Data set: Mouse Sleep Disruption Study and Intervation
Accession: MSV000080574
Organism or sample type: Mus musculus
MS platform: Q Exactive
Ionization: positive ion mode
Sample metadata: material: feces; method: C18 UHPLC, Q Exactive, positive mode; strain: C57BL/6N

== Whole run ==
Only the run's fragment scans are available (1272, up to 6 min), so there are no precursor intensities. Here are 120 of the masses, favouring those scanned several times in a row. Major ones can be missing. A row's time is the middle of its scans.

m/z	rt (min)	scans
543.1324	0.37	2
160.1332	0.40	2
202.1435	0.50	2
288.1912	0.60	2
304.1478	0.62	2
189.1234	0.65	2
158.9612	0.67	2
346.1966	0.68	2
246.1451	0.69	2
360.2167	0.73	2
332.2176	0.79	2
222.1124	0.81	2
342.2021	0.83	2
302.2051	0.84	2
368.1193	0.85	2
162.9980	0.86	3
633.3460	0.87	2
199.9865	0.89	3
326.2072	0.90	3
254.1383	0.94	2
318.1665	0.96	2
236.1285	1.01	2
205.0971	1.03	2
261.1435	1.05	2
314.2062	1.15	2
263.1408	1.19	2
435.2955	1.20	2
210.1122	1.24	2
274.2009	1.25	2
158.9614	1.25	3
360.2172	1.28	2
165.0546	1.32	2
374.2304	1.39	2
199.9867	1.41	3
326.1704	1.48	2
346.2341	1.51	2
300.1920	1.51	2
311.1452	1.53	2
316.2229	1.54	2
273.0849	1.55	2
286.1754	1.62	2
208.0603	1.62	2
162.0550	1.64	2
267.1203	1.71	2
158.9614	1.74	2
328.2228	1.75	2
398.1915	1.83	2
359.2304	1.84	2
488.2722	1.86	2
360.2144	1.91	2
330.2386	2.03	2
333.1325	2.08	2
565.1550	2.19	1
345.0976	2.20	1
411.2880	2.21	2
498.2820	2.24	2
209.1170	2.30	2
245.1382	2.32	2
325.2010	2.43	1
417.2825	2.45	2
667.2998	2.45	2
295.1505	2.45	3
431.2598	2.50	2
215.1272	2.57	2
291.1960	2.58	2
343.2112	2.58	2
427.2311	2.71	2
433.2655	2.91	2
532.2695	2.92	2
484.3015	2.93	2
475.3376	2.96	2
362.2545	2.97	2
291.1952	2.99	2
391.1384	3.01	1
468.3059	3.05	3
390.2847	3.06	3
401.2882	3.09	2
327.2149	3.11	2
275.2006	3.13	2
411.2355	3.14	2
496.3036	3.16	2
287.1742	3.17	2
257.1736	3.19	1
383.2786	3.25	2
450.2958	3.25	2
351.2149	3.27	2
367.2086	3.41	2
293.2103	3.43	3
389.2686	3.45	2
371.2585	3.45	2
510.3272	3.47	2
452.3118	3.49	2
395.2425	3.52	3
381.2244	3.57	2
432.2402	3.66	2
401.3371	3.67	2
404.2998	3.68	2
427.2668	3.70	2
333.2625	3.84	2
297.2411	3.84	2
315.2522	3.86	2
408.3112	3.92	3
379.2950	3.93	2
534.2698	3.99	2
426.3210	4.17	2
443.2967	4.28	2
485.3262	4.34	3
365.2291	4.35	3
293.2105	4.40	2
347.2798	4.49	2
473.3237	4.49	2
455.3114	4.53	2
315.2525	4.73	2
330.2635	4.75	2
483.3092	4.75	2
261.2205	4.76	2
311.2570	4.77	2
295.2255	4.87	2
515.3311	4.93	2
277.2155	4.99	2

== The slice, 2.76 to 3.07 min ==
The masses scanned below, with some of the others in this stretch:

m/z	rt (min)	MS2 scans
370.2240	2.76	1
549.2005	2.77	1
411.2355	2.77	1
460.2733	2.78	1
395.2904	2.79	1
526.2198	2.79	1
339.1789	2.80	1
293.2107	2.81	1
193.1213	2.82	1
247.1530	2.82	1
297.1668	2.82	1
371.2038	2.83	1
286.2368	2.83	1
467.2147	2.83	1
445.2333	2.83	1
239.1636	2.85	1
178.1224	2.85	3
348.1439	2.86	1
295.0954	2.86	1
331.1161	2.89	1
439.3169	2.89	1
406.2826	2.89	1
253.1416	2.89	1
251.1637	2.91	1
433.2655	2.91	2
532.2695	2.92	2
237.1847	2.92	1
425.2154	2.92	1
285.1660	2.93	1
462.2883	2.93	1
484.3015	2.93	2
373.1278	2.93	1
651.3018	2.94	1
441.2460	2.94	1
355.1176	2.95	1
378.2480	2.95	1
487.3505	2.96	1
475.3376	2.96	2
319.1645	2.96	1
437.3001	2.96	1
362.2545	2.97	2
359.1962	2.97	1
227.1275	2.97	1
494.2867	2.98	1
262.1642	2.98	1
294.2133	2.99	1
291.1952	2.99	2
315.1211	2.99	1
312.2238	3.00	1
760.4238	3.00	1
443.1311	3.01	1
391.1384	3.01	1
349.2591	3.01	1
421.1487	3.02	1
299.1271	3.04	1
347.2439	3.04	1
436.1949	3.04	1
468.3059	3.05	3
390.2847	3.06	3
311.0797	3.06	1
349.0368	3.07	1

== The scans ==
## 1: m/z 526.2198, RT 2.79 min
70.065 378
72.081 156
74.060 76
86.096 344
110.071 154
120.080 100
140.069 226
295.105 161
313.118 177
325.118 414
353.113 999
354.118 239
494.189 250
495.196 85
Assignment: Best ion formula, uncertain: C27H32N3O8+. Confidence 0.53.
Fragment ions: 70.065 = C4H8N+ | 72.081 = C4H10N+ | 74.060 = C3H8NO+ | 86.096 = C5H12N+ | 110.071 = C5H8N3+ | 120.080 = C8H10N+ | 295.105 = C14H17NO6+• | 313.118 = C17H17N2O4+ | 325.118 = C18H17N2O4+ | 353.113 = C19H17N2O5+ | 494.189 = C26H28N3O7+

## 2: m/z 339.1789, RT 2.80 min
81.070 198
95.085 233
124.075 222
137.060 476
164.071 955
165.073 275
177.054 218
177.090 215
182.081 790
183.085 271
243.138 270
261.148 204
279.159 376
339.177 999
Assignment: Best ion formula, uncertain: C16H28NaO6+. The call may need more than this one scan.

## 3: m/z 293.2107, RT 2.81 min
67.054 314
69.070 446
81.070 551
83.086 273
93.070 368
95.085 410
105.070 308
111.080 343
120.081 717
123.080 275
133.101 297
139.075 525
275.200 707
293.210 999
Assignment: Precursor loses H2O to 275.200. Low-mass fragments fit 133.101 C10H13+, 105.070 C8H9+, 95.085 C7H11+, 93.070 C7H9+, 83.086 C6H11+, 81.070 C6H9+, 69.070 C5H9+, 67.054 C5H7+. No confident formula. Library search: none.

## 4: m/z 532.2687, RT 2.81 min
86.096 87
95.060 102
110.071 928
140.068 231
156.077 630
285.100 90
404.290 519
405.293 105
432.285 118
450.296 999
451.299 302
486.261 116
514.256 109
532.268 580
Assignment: Precursor loses H2O to 514.256, CH2O2 to 486.261. Low-mass fragments fit 95.060 C5H7N2+, 86.096 C5H12N+. No confident formula. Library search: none.

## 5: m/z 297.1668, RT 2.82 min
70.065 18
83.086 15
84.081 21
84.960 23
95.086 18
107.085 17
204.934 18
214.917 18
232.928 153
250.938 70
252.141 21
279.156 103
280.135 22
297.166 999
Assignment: Precursor loses H2O to 279.156. Low-mass fragments fit 107.085 C8H11+, 95.086 C7H11+, 84.081 C5H10N+, 83.086 C6H11+, 70.065 C4H8N+. No confident formula. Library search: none.

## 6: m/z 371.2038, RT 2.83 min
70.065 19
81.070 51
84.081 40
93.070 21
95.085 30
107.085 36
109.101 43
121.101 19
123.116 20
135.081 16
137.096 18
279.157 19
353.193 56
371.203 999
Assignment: Precursor loses H2O to 353.193. Low-mass fragments fit 123.116 C9H15+, 109.101 C8H13+, 107.085 C8H11+, 95.085 C7H11+, 93.070 C7H9+, 84.081 C5H10N+, 81.070 C6H9+, 70.065 C4H8N+. Possible markers: 84.081 (lysine or pipecolate immonium), 70.065 (proline immonium). No confident formula. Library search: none.

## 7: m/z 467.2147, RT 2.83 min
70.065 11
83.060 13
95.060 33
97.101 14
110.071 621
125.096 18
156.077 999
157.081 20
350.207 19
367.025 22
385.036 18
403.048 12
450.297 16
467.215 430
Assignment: Ion formula C24H32N2NaO6+; adduct and structure open. This ion alone may not settle the call.

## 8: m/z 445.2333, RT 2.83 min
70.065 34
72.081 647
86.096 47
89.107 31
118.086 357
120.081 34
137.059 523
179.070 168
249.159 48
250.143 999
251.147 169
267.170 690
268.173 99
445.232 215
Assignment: [M+H]+ of C24H32N2O6; best candidate, uncertain: JBIR-94, COc1cc(CCC(=O)NCCCCNC(=O)CCc2ccc(O)c(OC)c2)ccc1O. Confidence 0.69. Likely class: Phenols.
Fragment ions: 72.081 = C4H10N+ | 86.096 = C5H12N+ | 118.086 = C5H12NO2+ | 137.059 = C8H9O2+ | 179.070 = C10H11O3+ | 249.159 = C14H21N2O2+ | 250.143 = C14H20NO3+ | 267.170 = C14H23N2O3+ | 445.232 = C24H33N2O6+ precursor
Candidates for C24H32N2O6 [M+H]+, with the chance of each: JBIR-94, COc1cc(CCC(=O)NCCCCNC(=O)CCc2ccc(O)c(OC)c2)ccc1O (0.69) | none of these (0.31)

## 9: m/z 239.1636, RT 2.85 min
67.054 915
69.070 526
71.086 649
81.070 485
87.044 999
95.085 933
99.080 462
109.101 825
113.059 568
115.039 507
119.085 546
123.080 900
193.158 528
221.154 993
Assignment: Precursor loses H2O to 221.154, CH2O2 to 193.158. Low-mass fragments fit 119.085 C9H11+, 115.039 C5H7O3+, 109.101 C8H13+, 95.085 C7H11+, 87.044 C4H7O2+, 81.070 C6H9+, 71.086 C5H11+, 69.070 C5H9+, 67.054 C5H7+. No confident formula. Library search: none.

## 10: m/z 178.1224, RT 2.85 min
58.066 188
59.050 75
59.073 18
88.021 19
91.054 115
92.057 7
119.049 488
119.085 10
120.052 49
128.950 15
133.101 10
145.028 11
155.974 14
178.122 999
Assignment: Ion formula C11H16NO+; adduct and structure open. Confidence 1.00. Likely class: Benzene and substituted derivatives.
Fragment ions: 58.066 = C3H8N+ | 59.050 = C3H7O+ | 91.054 = C7H7+ | 119.049 = C8H7O+ | 178.122 = C11H16NO+ precursor
Candidates for C11H16NO [M]+, with the chance of each: (3-formylphenyl)methyl-trimethylazanium, C[N+](C)(C)Cc1cccc(C=O)c1 (0.34) | (2-formylphenyl)methyl-trimethylazanium, C[N+](C)(C)Cc1ccccc1C=O (0.27) | trimethyl(phenacyl)azanium, C[N+](C)(C)CC(=O)c1ccccc1 (0.16) | (4-formylphenyl)methyl-trimethylazanium, C[N+](C)(C)Cc1ccc(C=O)cc1 (0.04) | none of these (0.19)

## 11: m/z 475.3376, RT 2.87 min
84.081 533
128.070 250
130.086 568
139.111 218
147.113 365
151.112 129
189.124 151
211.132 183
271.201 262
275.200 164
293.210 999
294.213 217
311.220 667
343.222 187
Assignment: Best ion formula, uncertain: C24H47N2O7+. Confidence 0.59.
Fragment ions: 84.081 = C5H10N+ | 128.070 = C6H10NO2+ | 130.086 = C6H12NO2+ | 139.111 = C9H15O+ | 147.113 = C6H15N2O2+ | 151.112 = C10H15O+ | 189.124 = C8H17N2O3+ | 211.132 = C12H19O3+ | 271.201 = C14H27N2O3+ | 311.220 = C18H31O4+ | 343.222 = C17H31N2O5+

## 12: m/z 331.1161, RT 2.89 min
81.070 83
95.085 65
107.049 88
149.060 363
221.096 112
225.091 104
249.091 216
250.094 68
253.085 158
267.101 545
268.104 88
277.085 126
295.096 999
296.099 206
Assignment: C18H19O6+; most likely C18H18O6 as [M+H]+. No structure assigned. Confidence 0.88.
Fragment ions: 81.070 = C6H9+ | 95.085 = C7H11+ | 107.049 = C7H7O+ | 149.060 = C9H9O2+ | 221.096 = C16H13O+ | 225.091 = C15H13O2+ | 249.091 = C17H13O2+ | 253.085 = C16H13O3+ | 267.101 = C17H15O3+ | 277.085 = C18H13O3+ | 295.096 = C18H15O4+
Candidates for C18H18O6 [M+H]+, with the chance of each: O=C(O)CCc1ccc(O)c(-c2cc(CCC(=O)O)ccc2O)c1 (0.25) | O=C(O)CCc1ccc(Oc2cc(CCC(=O)O)ccc2O)cc1 (0.08) | none of these (0.67)

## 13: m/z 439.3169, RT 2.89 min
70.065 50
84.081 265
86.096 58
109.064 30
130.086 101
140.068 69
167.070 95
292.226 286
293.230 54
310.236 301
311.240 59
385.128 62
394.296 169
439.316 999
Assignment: Best ion formula, uncertain: C24H43N2O5+. A better scan would help confirm this. Confidence 0.70.
Fragment ions: 70.065 = C4H8N+ | 84.081 = C5H10N+ | 86.096 = C5H12N+ | 109.064 = C7H9O+ | 130.086 = C6H12NO2+ | 167.070 = C9H11O3+ | 292.226 = C18H30NO2+ | 310.236 = C18H32NO3+ | 394.296 = C23H40NO4+ | 439.316 = C24H43N2O5+ precursor

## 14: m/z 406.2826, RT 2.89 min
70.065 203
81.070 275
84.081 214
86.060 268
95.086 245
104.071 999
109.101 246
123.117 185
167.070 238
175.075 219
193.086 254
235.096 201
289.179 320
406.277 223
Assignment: Low-mass fragments fit 123.117 C9H15+, 109.101 C8H13+, 104.071 C4H10NO2+, 95.086 C7H11+, 86.060 C4H8NO+, 84.081 C5H10N+, 81.070 C6H9+, 70.065 C4H8N+. Possible markers: 84.081 (lysine or pipecolate immonium), 70.065 (proline immonium). No confident formula. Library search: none.

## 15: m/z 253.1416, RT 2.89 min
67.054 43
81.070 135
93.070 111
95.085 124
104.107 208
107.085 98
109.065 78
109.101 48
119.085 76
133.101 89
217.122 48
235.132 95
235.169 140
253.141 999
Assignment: Best ion formula, uncertain: C12H22NaO4+. The call may need more than this one scan. Confidence 0.69.
Fragment ions: 67.054 = C5H7+ | 81.070 = C6H9+ | 93.070 = C7H9+ | 95.085 = C7H11+ | 107.085 = C8H11+ | 109.065 = C7H9O+ | 109.101 = C8H13+ | 119.085 = C9H11+ | 133.101 = C10H13+ | 253.141 = C12H22NaO4+ precursor

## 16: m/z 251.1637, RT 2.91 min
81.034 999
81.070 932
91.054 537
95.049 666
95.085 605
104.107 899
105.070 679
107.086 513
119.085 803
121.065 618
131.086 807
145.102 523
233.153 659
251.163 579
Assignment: Ion formula C15H23O3+; adduct and structure open. Confidence 1.00.
Fragment ions: 81.034 = C5H5O+ | 81.070 = C6H9+ | 91.054 = C7H7+ | 95.049 = C6H7O+ | 95.085 = C7H11+ | 105.070 = C8H9+ | 107.086 = C8H11+ | 119.085 = C9H11+ | 121.065 = C8H9O+ | 131.086 = C10H11+ | 145.102 = C11H13+ | 233.153 = C15H21O2+ | 251.163 = C15H23O3+ precursor
Candidates for C15H22O3 [M+H]+, with the chance of each: 11-(furan-2-yl)undec-9-enoic acid, O=C(O)CCCCCCCC=CCc1ccco1 (0.19) | none of these (0.81)

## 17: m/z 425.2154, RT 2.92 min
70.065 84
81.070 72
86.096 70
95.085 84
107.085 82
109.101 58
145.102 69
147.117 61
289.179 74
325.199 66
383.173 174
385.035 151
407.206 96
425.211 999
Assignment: Precursor loses H2O to 407.206. Low-mass fragments fit 147.117 C11H15+, 145.102 C11H13+, 109.101 C8H13+, 107.085 C8H11+, 95.085 C7H11+, 86.096 C5H12N+, 81.070 C6H9+, 70.065 C4H8N+. Possible markers: 86.096 (leucine or isoleucine immonium), 70.065 (proline immonium). No confident formula. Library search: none.

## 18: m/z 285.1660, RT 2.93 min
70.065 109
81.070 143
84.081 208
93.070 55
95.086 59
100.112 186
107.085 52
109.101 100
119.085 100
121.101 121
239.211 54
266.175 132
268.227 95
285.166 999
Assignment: Low-mass fragments fit 119.085 C9H11+, 109.101 C8H13+, 107.085 C8H11+, 95.086 C7H11+, 93.070 C7H9+, 84.081 C5H10N+, 81.070 C6H9+, 70.065 C4H8N+. Possible markers: 84.081 (lysine or pipecolate immonium), 70.065 (proline immonium). No confident formula. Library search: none.

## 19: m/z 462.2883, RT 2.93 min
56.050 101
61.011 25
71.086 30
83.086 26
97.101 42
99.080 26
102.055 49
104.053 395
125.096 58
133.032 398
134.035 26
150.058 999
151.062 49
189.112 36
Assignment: Best ion formula, uncertain: C23H44NO6S+. Confidence 0.72.
Fragment ions: 56.050 = C3H6N+ | 97.101 = C7H13+ | 102.055 = C4H8NO2+ | 104.053 = C4H10NS+ | 125.096 = C8H13O+ | 133.032 = C5H9O2S+ | 150.058 = C5H12NO2S+

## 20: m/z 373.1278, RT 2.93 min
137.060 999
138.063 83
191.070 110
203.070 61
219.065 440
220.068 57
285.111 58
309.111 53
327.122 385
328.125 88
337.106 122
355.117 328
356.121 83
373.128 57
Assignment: C20H21O7+; most likely C20H20O7 as [M+H]+. No structure assigned. Confidence 0.86.
Fragment ions: 137.060 = C8H9O2+ | 191.070 = C11H11O3+ | 203.070 = C12H11O3+ | 219.065 = C12H11O4+ | 285.111 = C17H17O4+ | 309.111 = C19H17O4+ | 327.122 = C19H19O5+ | 337.106 = C20H17O5+ | 355.117 = C20H19O6+ | 373.128 = C20H21O7+ precursor

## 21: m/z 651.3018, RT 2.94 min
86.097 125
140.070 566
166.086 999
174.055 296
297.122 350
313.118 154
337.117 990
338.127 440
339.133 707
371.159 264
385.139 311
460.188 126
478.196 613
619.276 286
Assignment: C34H43N4O9+; most likely C34H42N4O9 as [M+H]+. No structure assigned. Confidence 0.87.
Fragment ions: 86.097 = C5H12N+ | 140.070 = C7H10NO2+ | 166.086 = C9H12NO2+ | 174.055 = C10H8NO2+ | 297.122 = C17H17N2O3+ | 313.118 = C17H17N2O4+ | 337.117 = C19H17N2O4+ | 339.133 = C19H19N2O4+ | 371.159 = C20H23N2O5+ | 385.139 = C20H21N2O6+ | 478.196 = C26H28N3O6+ | 619.276 = C33H39N4O8+

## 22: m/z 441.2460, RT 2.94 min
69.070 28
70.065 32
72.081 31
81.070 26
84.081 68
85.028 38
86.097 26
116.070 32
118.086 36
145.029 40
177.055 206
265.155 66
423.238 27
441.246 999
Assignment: Best ion formula, uncertain: C24H33N4O4+. A better scan would help confirm this. Confidence 0.50.
Fragment ions: 69.070 = C5H9+ | 70.065 = C4H8N+ | 72.081 = C4H10N+ | 81.070 = C6H9+ | 84.081 = C5H10N+ | 85.028 = C4H5O2+ | 86.097 = C5H12N+ | 116.070 = C5H10NO2+ | 118.086 = C5H12NO2+ | 145.029 = C9H5O2+ | 177.055 = C10H9O3+ | 265.155 = C14H21N2O3+ | 423.238 = C24H31N4O3+ | 441.246 = C24H33N4O4+ precursor

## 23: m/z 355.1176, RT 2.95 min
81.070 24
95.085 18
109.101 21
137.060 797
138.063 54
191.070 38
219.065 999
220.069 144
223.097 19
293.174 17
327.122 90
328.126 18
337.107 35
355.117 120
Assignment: Comes out with scan 20, and together they fit one molecule, C20H20O7, as [M+H]+ there and [M+H-H2O]+ here. That would make the ion C20H19O6+.
Fragment ions: 137.060 = C8H9O2+ | 219.065 = C12H11O4+ | 327.122 = C19H19O5+ | 355.117 = C20H19O6+ precursor

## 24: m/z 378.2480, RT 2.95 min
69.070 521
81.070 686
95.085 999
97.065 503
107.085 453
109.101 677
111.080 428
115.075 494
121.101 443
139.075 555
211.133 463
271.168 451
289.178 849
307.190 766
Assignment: Ion formula C18H36NO7+; adduct and structure open. Confidence 0.98.
Fragment ions: 69.070 = C5H9+ | 81.070 = C6H9+ | 95.085 = C7H11+ | 97.065 = C6H9O+ | 107.085 = C8H11+ | 109.101 = C8H13+ | 111.080 = C7H11O+ | 115.075 = C6H11O2+ | 139.075 = C8H11O2+ | 289.178 = C18H25O3+ | 307.190 = C18H27O4+

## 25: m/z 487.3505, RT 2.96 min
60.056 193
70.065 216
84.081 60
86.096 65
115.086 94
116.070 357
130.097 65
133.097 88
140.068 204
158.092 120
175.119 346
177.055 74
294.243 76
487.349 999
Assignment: Tentatively 1,3-diaminopropane-CA, CC(CCC(=O)NCCCN)C1CCC2C3C(O)CC4CC(O)CCC4(C)C3CC(O)C12C or a related isomer (C27H48N2O4, [M+Na]+). This ion alone may not settle the call. Confidence 0.68.
Fragment ions: 70.065 = C4H8N+ | 84.081 = C5H10N+ | 86.096 = C5H12N+ | 115.086 = C5H11N2O+ | 116.070 = C5H10NO2+ | 133.097 = C5H13N2O2+ | 140.068 = C5H11NNaO2+ | 177.055 = C10H9O3+ | 294.243 = C18H32NO2+ | 487.349 = C27H48N2NaO4+ precursor

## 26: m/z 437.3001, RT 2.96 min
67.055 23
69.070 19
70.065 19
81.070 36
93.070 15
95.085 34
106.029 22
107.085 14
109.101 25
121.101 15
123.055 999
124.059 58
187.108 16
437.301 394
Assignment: Tentative formulas, best first: C24H41N2O5+ 0.79. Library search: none.

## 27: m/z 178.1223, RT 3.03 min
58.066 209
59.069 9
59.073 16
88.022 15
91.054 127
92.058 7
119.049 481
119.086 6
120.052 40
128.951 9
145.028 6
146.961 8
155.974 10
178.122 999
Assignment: Ion formula C11H16NO+; adduct and structure open. Confidence 1.00. Likely class: Benzene and substituted derivatives.
Fragment ions: 58.066 = C3H8N+ | 91.054 = C7H7+ | 119.049 = C8H7O+ | 178.122 = C11H16NO+ precursor
Candidates for C11H16NO [M]+, with the chance of each: (3-formylphenyl)methyl-trimethylazanium, C[N+](C)(C)Cc1cccc(C=O)c1 (0.34) | (2-formylphenyl)methyl-trimethylazanium, C[N+](C)(C)Cc1ccccc1C=O (0.27) | trimethyl(phenacyl)azanium, C[N+](C)(C)CC(=O)c1ccccc1 (0.16) | (4-formylphenyl)methyl-trimethylazanium, C[N+](C)(C)Cc1ccc(C=O)cc1 (0.04) | none of these (0.19)

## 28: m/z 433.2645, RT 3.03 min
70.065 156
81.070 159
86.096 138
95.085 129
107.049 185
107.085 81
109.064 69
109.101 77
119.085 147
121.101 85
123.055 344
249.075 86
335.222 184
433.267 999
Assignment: Low-mass fragments fit 119.085 C9H11+, 109.101 C8H13+, 107.085 C8H11+, 95.085 C7H11+, 86.096 C5H12N+, 81.070 C6H9+, 70.065 C4H8N+. Possible markers: 86.096 (leucine or isoleucine immonium), 70.065 (proline immonium). Tentative formulas, best first: C19H37N4O7+ 0.26. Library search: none.

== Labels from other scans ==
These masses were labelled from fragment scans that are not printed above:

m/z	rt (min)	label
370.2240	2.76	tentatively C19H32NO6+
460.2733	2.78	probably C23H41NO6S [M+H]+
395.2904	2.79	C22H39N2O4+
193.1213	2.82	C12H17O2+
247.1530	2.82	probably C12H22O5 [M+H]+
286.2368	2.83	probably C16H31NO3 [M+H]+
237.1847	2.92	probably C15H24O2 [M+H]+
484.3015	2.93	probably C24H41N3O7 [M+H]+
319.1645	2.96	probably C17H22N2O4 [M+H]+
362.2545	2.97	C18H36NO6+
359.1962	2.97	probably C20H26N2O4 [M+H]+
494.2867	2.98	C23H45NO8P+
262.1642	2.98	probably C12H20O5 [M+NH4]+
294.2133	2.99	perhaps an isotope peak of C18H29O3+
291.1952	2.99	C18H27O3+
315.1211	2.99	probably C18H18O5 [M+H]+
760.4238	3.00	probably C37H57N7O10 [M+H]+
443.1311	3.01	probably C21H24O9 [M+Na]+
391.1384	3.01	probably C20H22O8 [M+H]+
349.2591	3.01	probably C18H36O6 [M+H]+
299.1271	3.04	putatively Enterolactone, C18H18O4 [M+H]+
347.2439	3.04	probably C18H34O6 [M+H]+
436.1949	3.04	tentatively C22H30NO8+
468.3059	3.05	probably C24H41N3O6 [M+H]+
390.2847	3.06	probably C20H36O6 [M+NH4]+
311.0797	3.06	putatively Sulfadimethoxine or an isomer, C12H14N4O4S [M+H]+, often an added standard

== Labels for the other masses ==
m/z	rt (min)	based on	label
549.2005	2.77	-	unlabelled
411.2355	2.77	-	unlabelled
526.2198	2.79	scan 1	tentatively C27H32N3O8+
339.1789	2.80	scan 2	tentatively C16H28NaO6+
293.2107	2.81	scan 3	unlabelled
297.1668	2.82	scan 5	unlabelled
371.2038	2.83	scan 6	unlabelled
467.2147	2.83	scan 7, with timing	probably [M+Na]+ of the molecule that gives 445.2333 (tentatively JBIR-94)
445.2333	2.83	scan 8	tentatively JBIR-94, C24H32N2O6 [M+H]+
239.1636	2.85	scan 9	unlabelled
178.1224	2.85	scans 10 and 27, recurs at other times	C11H16NO+ (perhaps background, or a peak's tail)
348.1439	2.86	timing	probably [M+NH4]+ of the molecule that gives 331.1161 (C18H18O6)
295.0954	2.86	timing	probably [M+H-2H2O]+ of the molecule that gives 331.1161 (C18H18O6)
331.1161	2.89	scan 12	probably C18H18O6 [M+H]+
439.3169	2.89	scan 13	tentatively C24H43N2O5+
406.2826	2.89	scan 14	unlabelled
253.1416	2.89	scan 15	tentatively C12H22NaO4+
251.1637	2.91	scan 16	C15H23O3+
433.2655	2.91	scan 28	unlabelled
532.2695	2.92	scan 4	unlabelled
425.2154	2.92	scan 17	unlabelled
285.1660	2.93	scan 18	unlabelled
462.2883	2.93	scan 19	tentatively C23H44NO6S+
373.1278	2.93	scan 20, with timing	probably [M+H-H2O]+ of the molecule that gives 391.1384 (C20H22O8)
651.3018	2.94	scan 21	probably C34H42N4O9 [M+H]+
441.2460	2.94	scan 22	tentatively C24H33N4O4+
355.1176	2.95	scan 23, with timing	probably [M+H-2H2O]+ of the molecule that gives 391.1384 (C20H22O8)
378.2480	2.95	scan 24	C18H36NO7+
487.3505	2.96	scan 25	tentatively 1,3-diaminopropane-CA or an isomer, C27H48N2O4 [M+Na]+
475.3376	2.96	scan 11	tentatively C24H47N2O7+
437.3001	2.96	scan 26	unlabelled
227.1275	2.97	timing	probably [M+H-H2O]+ of the molecule that gives 262.1642 (C12H20O5)
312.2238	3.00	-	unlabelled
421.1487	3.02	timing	probably [M+H]+ of the molecule that gives 443.1311 (C21H24O9)
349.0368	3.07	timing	probably [M+K]+ of the molecule that gives 311.0797 (putatively Sulfadimethoxine or an isomer), often an added standard

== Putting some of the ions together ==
- At 2.83 min, 2 masses probably come from one molecule, tentatively JBIR-94 (C24H32N2O6): 445.2333 [M+H]+ and 467.2147 [M+Na]+.
- At 2.89 min, 3 masses probably come from one molecule, C18H18O6: 331.1161 [M+H]+, 348.1439 [M+NH4]+ and 295.0954 [M+H-2H2O]+.
- At 2.98 min, 2 masses probably come from one molecule, C12H20O5: 262.1642 [M+NH4]+ and 227.1275 [M+H-H2O]+.
- At 3.01 min, 2 masses probably come from one molecule, C21H24O9: 443.1311 [M+Na]+ and 421.1487 [M+H]+.
- At 3.01 min, 3 masses probably come from one molecule, C20H22O8: 391.1384 [M+H]+, 373.1278 [M+H-H2O]+ and 355.1176 [M+H-2H2O]+.
- At 3.06 min, 2 masses probably come from one molecule, putatively Sulfadimethoxine or an isomer (C12H14N4O4S), often an added standard: 311.0797 [M+H]+ and 349.0368 [M+K]+.